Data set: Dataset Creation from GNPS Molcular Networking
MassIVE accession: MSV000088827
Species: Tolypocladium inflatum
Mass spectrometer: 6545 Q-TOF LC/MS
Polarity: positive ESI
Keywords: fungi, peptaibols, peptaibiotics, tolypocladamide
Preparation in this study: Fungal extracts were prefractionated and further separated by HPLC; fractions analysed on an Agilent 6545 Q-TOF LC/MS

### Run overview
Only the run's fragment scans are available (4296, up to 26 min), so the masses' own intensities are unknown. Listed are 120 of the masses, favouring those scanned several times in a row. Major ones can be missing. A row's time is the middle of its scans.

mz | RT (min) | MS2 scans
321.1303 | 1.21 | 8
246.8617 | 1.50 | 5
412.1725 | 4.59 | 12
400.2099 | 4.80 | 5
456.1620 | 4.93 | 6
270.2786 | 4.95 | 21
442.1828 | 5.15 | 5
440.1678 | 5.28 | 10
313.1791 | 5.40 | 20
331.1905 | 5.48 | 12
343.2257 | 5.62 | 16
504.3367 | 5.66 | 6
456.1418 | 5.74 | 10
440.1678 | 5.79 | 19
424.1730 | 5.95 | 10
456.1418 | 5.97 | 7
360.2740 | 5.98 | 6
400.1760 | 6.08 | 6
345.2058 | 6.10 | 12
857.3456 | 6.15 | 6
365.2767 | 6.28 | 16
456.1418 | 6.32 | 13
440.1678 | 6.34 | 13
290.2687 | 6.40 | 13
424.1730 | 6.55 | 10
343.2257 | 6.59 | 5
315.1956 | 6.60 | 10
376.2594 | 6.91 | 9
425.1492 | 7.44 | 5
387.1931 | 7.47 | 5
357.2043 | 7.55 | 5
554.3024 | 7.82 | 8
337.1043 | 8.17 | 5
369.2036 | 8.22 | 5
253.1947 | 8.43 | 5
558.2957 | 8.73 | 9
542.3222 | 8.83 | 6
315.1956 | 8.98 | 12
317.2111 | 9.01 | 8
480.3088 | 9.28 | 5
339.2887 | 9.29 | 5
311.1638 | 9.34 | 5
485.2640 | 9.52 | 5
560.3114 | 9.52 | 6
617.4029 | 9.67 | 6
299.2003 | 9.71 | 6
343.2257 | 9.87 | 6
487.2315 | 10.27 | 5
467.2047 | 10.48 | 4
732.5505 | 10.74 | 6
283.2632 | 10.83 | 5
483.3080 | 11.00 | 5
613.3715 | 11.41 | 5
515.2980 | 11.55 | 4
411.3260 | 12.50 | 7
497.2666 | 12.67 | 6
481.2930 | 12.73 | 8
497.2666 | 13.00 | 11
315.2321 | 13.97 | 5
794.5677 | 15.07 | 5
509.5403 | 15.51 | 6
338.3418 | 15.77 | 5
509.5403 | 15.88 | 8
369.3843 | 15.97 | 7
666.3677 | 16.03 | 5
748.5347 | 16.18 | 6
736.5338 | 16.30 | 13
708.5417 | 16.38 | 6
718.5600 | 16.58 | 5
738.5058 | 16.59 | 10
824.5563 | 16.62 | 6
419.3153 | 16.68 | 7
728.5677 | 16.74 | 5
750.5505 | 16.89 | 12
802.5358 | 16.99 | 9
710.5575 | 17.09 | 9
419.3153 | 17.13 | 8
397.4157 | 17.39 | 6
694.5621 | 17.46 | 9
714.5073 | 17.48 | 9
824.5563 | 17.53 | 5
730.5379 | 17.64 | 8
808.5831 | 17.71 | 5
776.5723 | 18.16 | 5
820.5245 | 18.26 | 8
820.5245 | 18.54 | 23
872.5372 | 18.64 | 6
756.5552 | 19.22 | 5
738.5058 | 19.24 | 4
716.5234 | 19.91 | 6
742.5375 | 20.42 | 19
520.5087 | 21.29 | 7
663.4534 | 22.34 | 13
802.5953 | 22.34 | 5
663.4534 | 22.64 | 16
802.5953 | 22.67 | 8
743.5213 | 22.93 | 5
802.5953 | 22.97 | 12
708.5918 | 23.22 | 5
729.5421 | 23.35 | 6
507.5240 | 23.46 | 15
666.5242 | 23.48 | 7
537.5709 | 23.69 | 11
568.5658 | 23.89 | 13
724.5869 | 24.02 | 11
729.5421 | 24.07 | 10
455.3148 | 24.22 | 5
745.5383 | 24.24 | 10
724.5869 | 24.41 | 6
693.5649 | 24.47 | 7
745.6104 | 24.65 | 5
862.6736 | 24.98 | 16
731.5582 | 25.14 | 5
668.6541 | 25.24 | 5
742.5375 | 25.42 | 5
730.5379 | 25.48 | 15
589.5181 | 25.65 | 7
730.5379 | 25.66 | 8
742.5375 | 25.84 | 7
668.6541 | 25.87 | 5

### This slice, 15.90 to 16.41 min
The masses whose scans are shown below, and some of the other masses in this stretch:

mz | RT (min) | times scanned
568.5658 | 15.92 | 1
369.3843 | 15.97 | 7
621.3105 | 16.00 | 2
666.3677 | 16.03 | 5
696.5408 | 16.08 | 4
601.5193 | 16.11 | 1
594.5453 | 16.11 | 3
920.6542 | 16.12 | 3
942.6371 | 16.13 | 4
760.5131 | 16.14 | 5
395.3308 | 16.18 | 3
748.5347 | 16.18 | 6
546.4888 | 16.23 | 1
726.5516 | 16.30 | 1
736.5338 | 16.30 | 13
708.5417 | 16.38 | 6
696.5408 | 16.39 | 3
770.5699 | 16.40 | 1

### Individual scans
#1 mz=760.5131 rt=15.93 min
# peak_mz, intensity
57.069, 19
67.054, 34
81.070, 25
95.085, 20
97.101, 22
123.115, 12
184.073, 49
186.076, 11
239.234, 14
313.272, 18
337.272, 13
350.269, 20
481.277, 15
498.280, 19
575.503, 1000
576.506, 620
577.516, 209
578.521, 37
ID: Fragments are those of a phosphatidylserine. Mass fits PS 34:2, C40H74NO10P, as [M+H]+.
Assigned peaks:
- 575.503: C37H67O4+ (C3H8NO6P lost)

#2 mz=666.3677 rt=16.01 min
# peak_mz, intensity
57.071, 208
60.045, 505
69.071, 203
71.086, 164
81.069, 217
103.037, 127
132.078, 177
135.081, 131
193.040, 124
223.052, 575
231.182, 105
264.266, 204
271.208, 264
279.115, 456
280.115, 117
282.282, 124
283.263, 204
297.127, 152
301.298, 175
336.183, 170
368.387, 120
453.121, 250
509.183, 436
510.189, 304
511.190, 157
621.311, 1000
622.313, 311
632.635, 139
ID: Formula candidates: C29H57NNaO14+, score 0.14. Fragments with one fitting formula: 135.081 C9H11O+, 81.069 C6H9+, 71.086 C5H11+, 60.045 C2H6NO+.

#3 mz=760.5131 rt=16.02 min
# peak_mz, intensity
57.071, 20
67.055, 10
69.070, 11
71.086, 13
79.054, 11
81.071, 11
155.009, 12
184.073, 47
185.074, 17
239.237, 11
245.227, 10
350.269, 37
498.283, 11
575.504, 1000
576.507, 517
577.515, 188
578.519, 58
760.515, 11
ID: Lipid: PS 34:2 (C40H74NO10P, [M+H]+).
Assigned peaks:
- 760.515: C40H75NO10P+ precursor
- 575.504: C37H67O4+ (C3H8NO6P lost)

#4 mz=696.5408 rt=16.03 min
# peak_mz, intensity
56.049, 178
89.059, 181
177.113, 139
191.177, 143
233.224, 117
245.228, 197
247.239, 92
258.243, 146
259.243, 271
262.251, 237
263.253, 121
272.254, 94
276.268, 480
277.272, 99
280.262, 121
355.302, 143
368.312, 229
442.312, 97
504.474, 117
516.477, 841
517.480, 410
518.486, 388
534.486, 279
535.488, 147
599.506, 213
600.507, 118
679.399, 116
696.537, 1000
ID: Likely formula C40H73NO8 ([M+H]+, ion C40H74NO8+). Confidence 0.82. Likely class: Sphingolipids.
Assigned peaks:
- 696.537: C40H74NO8+ precursor
- 535.488: C38H63O+
- 534.486: C34H64NO3+ (C6H10O5 lost)
- 518.486: C38H62+•
- 516.477: C34H62NO2+ (C6H12O6 lost)
- 276.268: C19H34N+
- 259.243: C19H31+
- 258.243: C15H32NO2+
- 56.049: C3H6N+

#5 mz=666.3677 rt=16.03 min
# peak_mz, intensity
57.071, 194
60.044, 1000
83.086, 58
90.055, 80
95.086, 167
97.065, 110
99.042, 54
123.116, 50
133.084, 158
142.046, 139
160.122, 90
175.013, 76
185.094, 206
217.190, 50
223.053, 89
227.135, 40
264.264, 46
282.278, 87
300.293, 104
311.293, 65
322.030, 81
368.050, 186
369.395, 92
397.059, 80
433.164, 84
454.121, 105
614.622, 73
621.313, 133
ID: Fragments with one fitting formula: 97.065 C6H9O+, 95.086 C7H11+, 90.055 C3H8NO2+, 83.086 C6H11+, 60.044 C2H6NO+.

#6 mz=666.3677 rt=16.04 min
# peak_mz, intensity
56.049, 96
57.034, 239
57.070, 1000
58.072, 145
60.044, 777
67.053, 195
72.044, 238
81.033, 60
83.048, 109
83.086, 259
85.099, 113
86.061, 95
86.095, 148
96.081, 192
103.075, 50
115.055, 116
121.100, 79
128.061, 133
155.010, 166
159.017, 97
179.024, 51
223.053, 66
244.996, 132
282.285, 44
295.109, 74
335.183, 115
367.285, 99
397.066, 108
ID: Fragments with one fitting formula: 115.055 C9H7+, 83.086 C6H11+, 81.033 C5H5O+, 72.044 C3H6NO+, 60.044 C2H6NO+, 57.070 C4H9+, 57.034 C3H5O+.

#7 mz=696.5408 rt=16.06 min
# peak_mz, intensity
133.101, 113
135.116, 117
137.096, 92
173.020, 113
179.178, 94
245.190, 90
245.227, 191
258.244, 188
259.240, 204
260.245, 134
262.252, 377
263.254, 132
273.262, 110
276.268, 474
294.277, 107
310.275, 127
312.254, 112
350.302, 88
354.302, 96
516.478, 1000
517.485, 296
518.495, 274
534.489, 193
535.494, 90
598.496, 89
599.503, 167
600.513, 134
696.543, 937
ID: Likely formula C40H73NO8 ([M+H]+, ion C40H74NO8+). Confidence 0.72. Likely class: Sphingolipids.
Assigned peaks:
- 696.543: C40H74NO8+ precursor
- 600.513: C39H68O4+•
- 599.503: C39H67O4+
- 534.489: C34H64NO3+ (C6H10O5 lost)
- 517.485: C34H63NO2+•
- 516.478: C34H62NO2+ (C6H12O6 lost)
- 312.254: C18H34NO3+
- 310.275: C19H36NO2+
- 276.268: C19H34N+
- 245.227: C18H29+
- 245.190: C17H25O+
- 137.096: C9H13O+
- 135.116: C10H15+
- 133.101: C10H13+

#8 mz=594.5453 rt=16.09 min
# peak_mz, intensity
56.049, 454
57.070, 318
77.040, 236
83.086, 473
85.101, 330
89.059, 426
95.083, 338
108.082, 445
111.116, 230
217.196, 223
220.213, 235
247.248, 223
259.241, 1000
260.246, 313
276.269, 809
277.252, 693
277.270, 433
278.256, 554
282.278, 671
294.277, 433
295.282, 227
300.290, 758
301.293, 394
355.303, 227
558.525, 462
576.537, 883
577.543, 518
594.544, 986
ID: A weak lead: Cer 37:2;O3, C37H71NO4, [M+H]+.

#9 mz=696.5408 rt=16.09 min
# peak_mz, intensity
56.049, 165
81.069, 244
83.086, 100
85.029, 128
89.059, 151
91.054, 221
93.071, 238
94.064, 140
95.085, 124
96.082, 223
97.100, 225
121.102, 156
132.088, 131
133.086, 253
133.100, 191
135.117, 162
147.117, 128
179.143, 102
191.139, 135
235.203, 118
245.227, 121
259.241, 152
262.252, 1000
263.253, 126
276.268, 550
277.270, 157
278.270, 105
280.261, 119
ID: Composition C40H74NO8+; not identified further.

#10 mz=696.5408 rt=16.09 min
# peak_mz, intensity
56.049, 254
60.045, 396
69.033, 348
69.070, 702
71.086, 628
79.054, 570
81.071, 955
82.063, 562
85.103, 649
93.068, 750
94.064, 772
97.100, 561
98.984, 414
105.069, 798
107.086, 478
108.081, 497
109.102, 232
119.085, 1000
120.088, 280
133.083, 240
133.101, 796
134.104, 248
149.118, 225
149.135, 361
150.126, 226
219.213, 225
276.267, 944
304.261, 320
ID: Tentative composition C40H74NO8+. Confidence 0.61.
Assigned peaks:
- 149.118: C7H17O3+
- 133.101: C10H13+
- 119.085: C9H11+
- 107.086: C8H11+
- 105.069: C8H9+
- 81.071: C6H9+
- 79.054: C6H7+
- 71.086: C5H11+
- 69.070: C5H9+
- 69.033: C4H5O+

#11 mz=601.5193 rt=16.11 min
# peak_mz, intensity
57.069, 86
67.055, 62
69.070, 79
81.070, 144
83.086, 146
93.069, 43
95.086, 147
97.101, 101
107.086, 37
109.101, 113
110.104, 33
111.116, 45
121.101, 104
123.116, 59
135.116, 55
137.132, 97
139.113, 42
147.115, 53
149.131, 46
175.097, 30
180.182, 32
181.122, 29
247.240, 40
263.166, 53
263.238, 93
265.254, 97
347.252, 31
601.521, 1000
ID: Tentative composition C39H69O4+.
Assigned peaks:
- 601.521: C39H69O4+ precursor
- 265.254: C18H33O+
- 263.238: C18H31O+
- 181.122: C11H17O2+
- 175.097: C8H15O4+
- 139.113: C9H15O+
- 137.132: C10H17+
- 135.116: C10H15+
- 121.101: C9H13+
- 111.116: C8H15+
- 109.101: C8H13+
- 107.086: C8H11+
- 97.101: C7H13+
- 95.086: C7H11+
- 93.069: C7H9+
- 83.086: C6H11+
- 81.070: C6H9+
- 69.070: C5H9+
- 57.069: C4H9+

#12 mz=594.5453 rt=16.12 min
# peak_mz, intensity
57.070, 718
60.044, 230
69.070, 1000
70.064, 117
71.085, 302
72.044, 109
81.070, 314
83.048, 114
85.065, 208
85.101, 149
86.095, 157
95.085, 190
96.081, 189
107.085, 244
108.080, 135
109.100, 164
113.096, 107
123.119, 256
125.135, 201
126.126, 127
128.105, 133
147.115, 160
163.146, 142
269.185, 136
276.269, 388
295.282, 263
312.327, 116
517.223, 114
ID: A weak lead: Cer 37:2;O3, C37H71NO4, [M+H]+. A better scan would help confirm this. Confidence 0.54.
Assigned peaks:
- 276.269: C19H34N+
- 113.096: C7H13O+
- 108.080: C7H10N+
- 107.085: C8H11+
- 96.081: C6H10N+
- 95.085: C7H11+
- 85.101: C6H13+
- 85.065: C5H9O+
- 81.070: C6H9+
- 72.044: C3H6NO+
- 71.085: C5H11+
- 69.070: C5H9+
- 60.044: C2H6NO+
- 57.070: C4H9+

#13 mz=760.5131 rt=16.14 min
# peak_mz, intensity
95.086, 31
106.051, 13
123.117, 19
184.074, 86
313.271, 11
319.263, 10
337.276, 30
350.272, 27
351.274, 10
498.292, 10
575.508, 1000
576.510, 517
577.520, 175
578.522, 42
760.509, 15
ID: Composition C40H75NO10P+; not identified further.

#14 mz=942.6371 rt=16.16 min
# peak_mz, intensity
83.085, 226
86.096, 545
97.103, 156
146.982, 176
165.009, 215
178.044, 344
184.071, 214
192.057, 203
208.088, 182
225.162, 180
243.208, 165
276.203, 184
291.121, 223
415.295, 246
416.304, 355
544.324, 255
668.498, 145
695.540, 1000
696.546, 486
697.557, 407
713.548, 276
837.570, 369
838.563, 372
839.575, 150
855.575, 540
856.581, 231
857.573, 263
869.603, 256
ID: Fragments with one fitting formula: 86.096 C5H12N+, 83.085 C6H11+.

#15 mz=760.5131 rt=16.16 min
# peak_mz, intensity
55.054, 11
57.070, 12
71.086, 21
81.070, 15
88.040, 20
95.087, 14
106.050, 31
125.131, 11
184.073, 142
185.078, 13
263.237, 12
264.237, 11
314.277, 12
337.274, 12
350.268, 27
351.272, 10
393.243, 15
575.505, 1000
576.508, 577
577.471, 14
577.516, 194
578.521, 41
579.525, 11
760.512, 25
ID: Level 3: PS 34:2 | C40H74NO10P | [M+H]+.
Assigned peaks:
- 760.512: C40H75NO10P+ precursor
- 575.505: C37H67O4+ (C3H8NO6P lost)

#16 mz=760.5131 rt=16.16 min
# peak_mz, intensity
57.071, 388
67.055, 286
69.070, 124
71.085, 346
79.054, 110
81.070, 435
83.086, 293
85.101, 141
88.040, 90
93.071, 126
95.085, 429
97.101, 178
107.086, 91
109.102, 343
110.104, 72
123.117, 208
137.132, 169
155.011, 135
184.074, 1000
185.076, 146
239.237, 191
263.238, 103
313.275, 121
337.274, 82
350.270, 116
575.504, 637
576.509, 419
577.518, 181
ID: [M+H]+ of PS 34:2, C40H74NO10P (rule-based lipid annotation). Only the total of carbons and double bonds is known.
Assigned peaks:
- 577.518: C37H69O4+ (C3H6NO6P lost)
- 575.504: C37H67O4+ (C3H8NO6P lost)
- 350.270: C21H36NO3+
- 337.274: C21H37O3+
- 313.275: C22H35N+•
- 263.238: C18H31O+
- 239.237: C16H31O+
- 155.011: C3H8O5P+
- 137.132: C10H17+
- 123.117: C9H15+
- 109.102: C8H13+
- 107.086: C8H11+
- 97.101: C7H13+
- 95.085: C7H11+
- 93.071: C7H9+
- 88.040: C3H6NO2+
- 85.101: C6H13+
- 83.086: C6H11+
- 81.070: C6H9+
- 79.054: C6H7+
- 71.085: C5H11+
- 69.070: C5H9+
- 67.055: C5H7+
- 57.071: C4H9+

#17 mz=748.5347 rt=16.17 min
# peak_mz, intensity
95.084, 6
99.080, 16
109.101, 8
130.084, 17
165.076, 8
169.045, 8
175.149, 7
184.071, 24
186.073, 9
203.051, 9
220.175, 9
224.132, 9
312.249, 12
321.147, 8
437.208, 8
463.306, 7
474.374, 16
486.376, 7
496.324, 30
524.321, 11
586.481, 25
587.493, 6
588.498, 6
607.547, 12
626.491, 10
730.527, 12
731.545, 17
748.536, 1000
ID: Losses from the precursor: C6H10O5 to 586.481. Fragments with one fitting formula: 109.101 C8H13+, 99.080 C6H11O+.

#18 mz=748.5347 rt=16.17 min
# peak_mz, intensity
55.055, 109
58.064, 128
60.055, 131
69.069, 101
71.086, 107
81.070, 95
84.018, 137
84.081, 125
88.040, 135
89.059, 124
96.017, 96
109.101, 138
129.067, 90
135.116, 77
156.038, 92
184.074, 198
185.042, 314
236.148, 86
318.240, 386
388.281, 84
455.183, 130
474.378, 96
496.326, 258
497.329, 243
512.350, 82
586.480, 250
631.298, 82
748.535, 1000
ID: Losses from the precursor: C6H10O5 to 586.480. Fragments with one fitting formula: 135.116 C10H15+, 109.101 C8H13+, 84.081 C5H10N+, 81.070 C6H9+, 69.069 C5H9+.

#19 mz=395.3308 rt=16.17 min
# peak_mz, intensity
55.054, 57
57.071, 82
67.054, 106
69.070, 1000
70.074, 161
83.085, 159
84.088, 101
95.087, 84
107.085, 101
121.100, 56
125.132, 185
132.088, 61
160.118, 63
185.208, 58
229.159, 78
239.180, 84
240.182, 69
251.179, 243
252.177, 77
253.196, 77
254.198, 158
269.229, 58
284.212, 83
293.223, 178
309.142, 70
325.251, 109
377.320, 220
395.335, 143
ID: Composition C28H43O+; not identified further. Confidence 0.92.
Assigned peaks:
- 395.335: C28H43O+ precursor
- 377.320: C28H41+ (H2O lost)
- 251.179: C19H23+ (C9H20O lost)
- 239.180: C18H23+ (C10H20O lost)
- 229.159: C16H21O+ (C12H22 lost)
- 125.132: C9H17+
- 107.085: C8H11+
- 83.085: C6H11+
- 69.070: C5H9+
- 67.054: C5H7+
- 55.054: C4H7+
Possible structures for C28H46O3 [M+H-2H2O]+ (probability):
- Cerevisterol, CC(C)C(C)C=CC(C)C1CCC2C3=CC(O)C4(O)CC(O)CCC4(C)C3CCC21C (0.24)
- not listed (0.76)

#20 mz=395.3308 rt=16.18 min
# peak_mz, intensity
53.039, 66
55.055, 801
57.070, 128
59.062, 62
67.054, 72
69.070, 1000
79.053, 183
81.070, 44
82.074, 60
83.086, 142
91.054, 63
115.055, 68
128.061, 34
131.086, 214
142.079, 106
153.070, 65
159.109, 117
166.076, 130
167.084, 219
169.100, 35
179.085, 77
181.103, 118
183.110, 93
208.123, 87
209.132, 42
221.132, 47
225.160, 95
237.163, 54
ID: Tentative composition C28H43O+. A better scan would help confirm this. Confidence 0.90.
Assigned peaks:
- 237.163: C18H21+ (C10H22O lost)
- 209.132: C16H17+ (C12H26O lost)
- 179.085: C14H11+
- 153.070: C12H9+
- 142.079: C11H10+•
- 131.086: C10H11+
- 115.055: C9H7+
- 91.054: C7H7+
- 83.086: C6H11+
- 81.070: C6H9+
- 79.053: C6H7+
- 69.070: C5H9+
- 67.054: C5H7+
- 57.070: C4H9+
- 55.055: C4H7+
- 53.039: C4H5+
Possible structures for C28H46O3 [M+H-2H2O]+ (probability):
- Cerevisterol, CC(C)C(C)C=CC(C)C1CCC2C3=CC(O)C4(O)CC(O)CCC4(C)C3CCC21C (0.20)
- not listed (0.80)

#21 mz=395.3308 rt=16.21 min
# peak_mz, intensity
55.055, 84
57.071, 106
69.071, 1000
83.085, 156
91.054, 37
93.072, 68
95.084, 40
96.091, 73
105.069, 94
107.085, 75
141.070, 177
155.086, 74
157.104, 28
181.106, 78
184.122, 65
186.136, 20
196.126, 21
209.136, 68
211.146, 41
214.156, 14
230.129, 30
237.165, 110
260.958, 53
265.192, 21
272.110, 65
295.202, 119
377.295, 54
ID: Tentative composition C28H43O+. Confidence 0.81.
Assigned peaks:
- 155.086: C12H11+
- 141.070: C11H9+
- 107.085: C8H11+
- 105.069: C8H9+
- 83.085: C6H11+
- 69.071: C5H9+
- 57.071: C4H9+
- 55.055: C4H7+

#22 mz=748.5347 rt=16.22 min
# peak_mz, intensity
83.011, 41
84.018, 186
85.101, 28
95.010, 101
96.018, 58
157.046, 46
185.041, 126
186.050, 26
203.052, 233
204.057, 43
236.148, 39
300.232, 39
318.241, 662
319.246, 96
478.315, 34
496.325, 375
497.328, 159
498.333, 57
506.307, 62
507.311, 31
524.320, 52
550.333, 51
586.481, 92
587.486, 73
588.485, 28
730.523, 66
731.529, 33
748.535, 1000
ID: A weak lead: HexCer 35:3;O3, C41H75NO9, [M+Na]+. Another ion of the same compound would help confirm this. Confidence 0.60.
Assigned peaks:
- 748.535: C41H75NNaO9+ precursor
- 730.523: C41H73NNaO8+ (H2O lost)
- 586.481: C35H65NNaO4+ (C6H10O5 lost)
- 550.333: C28H49NNaO8+ (C13H26O lost)
- 506.307: C26H45NNaO7+
- 496.325: C25H47NNaO7+
- 318.241: C18H33NNaO2+
- 300.232: C20H30NO+
- 236.148: C10H22NO5+
- 203.052: C6H12NaO6+
- 185.041: C6H10NaO5+
- 157.046: C5H10NaO4+
- 95.010: C3H4NaO2+
- 85.101: C6H13+
- 83.011: C2H4NaO2+

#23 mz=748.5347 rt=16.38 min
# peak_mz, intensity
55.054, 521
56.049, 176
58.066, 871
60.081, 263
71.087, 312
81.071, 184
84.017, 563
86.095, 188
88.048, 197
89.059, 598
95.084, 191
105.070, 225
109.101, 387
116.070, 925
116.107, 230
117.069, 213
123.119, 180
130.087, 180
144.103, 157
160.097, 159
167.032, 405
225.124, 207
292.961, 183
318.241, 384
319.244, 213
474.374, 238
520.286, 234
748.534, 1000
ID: A weak lead: HexCer 35:3;O3, C41H75NO9, [M+Na]+. Another ion of the same compound would help confirm this. Confidence 0.61.
Assigned peaks:
- 748.534: C41H75NNaO9+ precursor
- 318.241: C18H33NNaO2+
- 167.032: C6H8NaO4+
- 160.097: C7H14NO3+
- 130.087: C6H12NO2+
- 117.069: C9H9+
- 116.107: C6H14NO+
- 116.070: C5H10NO2+
- 109.101: C8H13+
- 105.070: C8H9+
- 86.095: C5H12N+
- 60.081: C3H10N+
- 58.066: C3H8N+
- 56.049: C3H6N+
- 55.054: C4H7+

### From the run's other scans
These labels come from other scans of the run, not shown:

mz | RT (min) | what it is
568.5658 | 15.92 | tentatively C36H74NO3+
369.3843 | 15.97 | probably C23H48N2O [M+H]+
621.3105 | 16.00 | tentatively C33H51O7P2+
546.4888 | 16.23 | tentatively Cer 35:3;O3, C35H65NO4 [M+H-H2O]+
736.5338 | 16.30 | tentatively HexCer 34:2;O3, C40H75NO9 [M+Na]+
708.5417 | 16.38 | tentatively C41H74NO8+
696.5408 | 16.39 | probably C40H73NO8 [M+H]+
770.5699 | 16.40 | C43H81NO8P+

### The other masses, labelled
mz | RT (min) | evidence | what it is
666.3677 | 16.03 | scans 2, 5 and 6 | unknown
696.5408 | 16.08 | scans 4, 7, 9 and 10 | probably C40H73NO8 [M+H]+
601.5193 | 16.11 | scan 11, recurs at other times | tentatively C39H69O4+ (perhaps background, or a peak's tail)
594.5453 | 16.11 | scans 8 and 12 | tentatively Cer 37:2;O3, C37H71NO4 [M+H]+
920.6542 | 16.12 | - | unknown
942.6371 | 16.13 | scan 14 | unknown
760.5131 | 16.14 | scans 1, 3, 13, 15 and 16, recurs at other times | PS 34:2, C40H74NO10P [M+H]+ (perhaps background, or a peak's tail)
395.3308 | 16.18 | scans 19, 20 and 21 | C28H43O+
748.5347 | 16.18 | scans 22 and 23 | tentatively HexCer 35:3;O3, C41H75NO9 [M+Na]+
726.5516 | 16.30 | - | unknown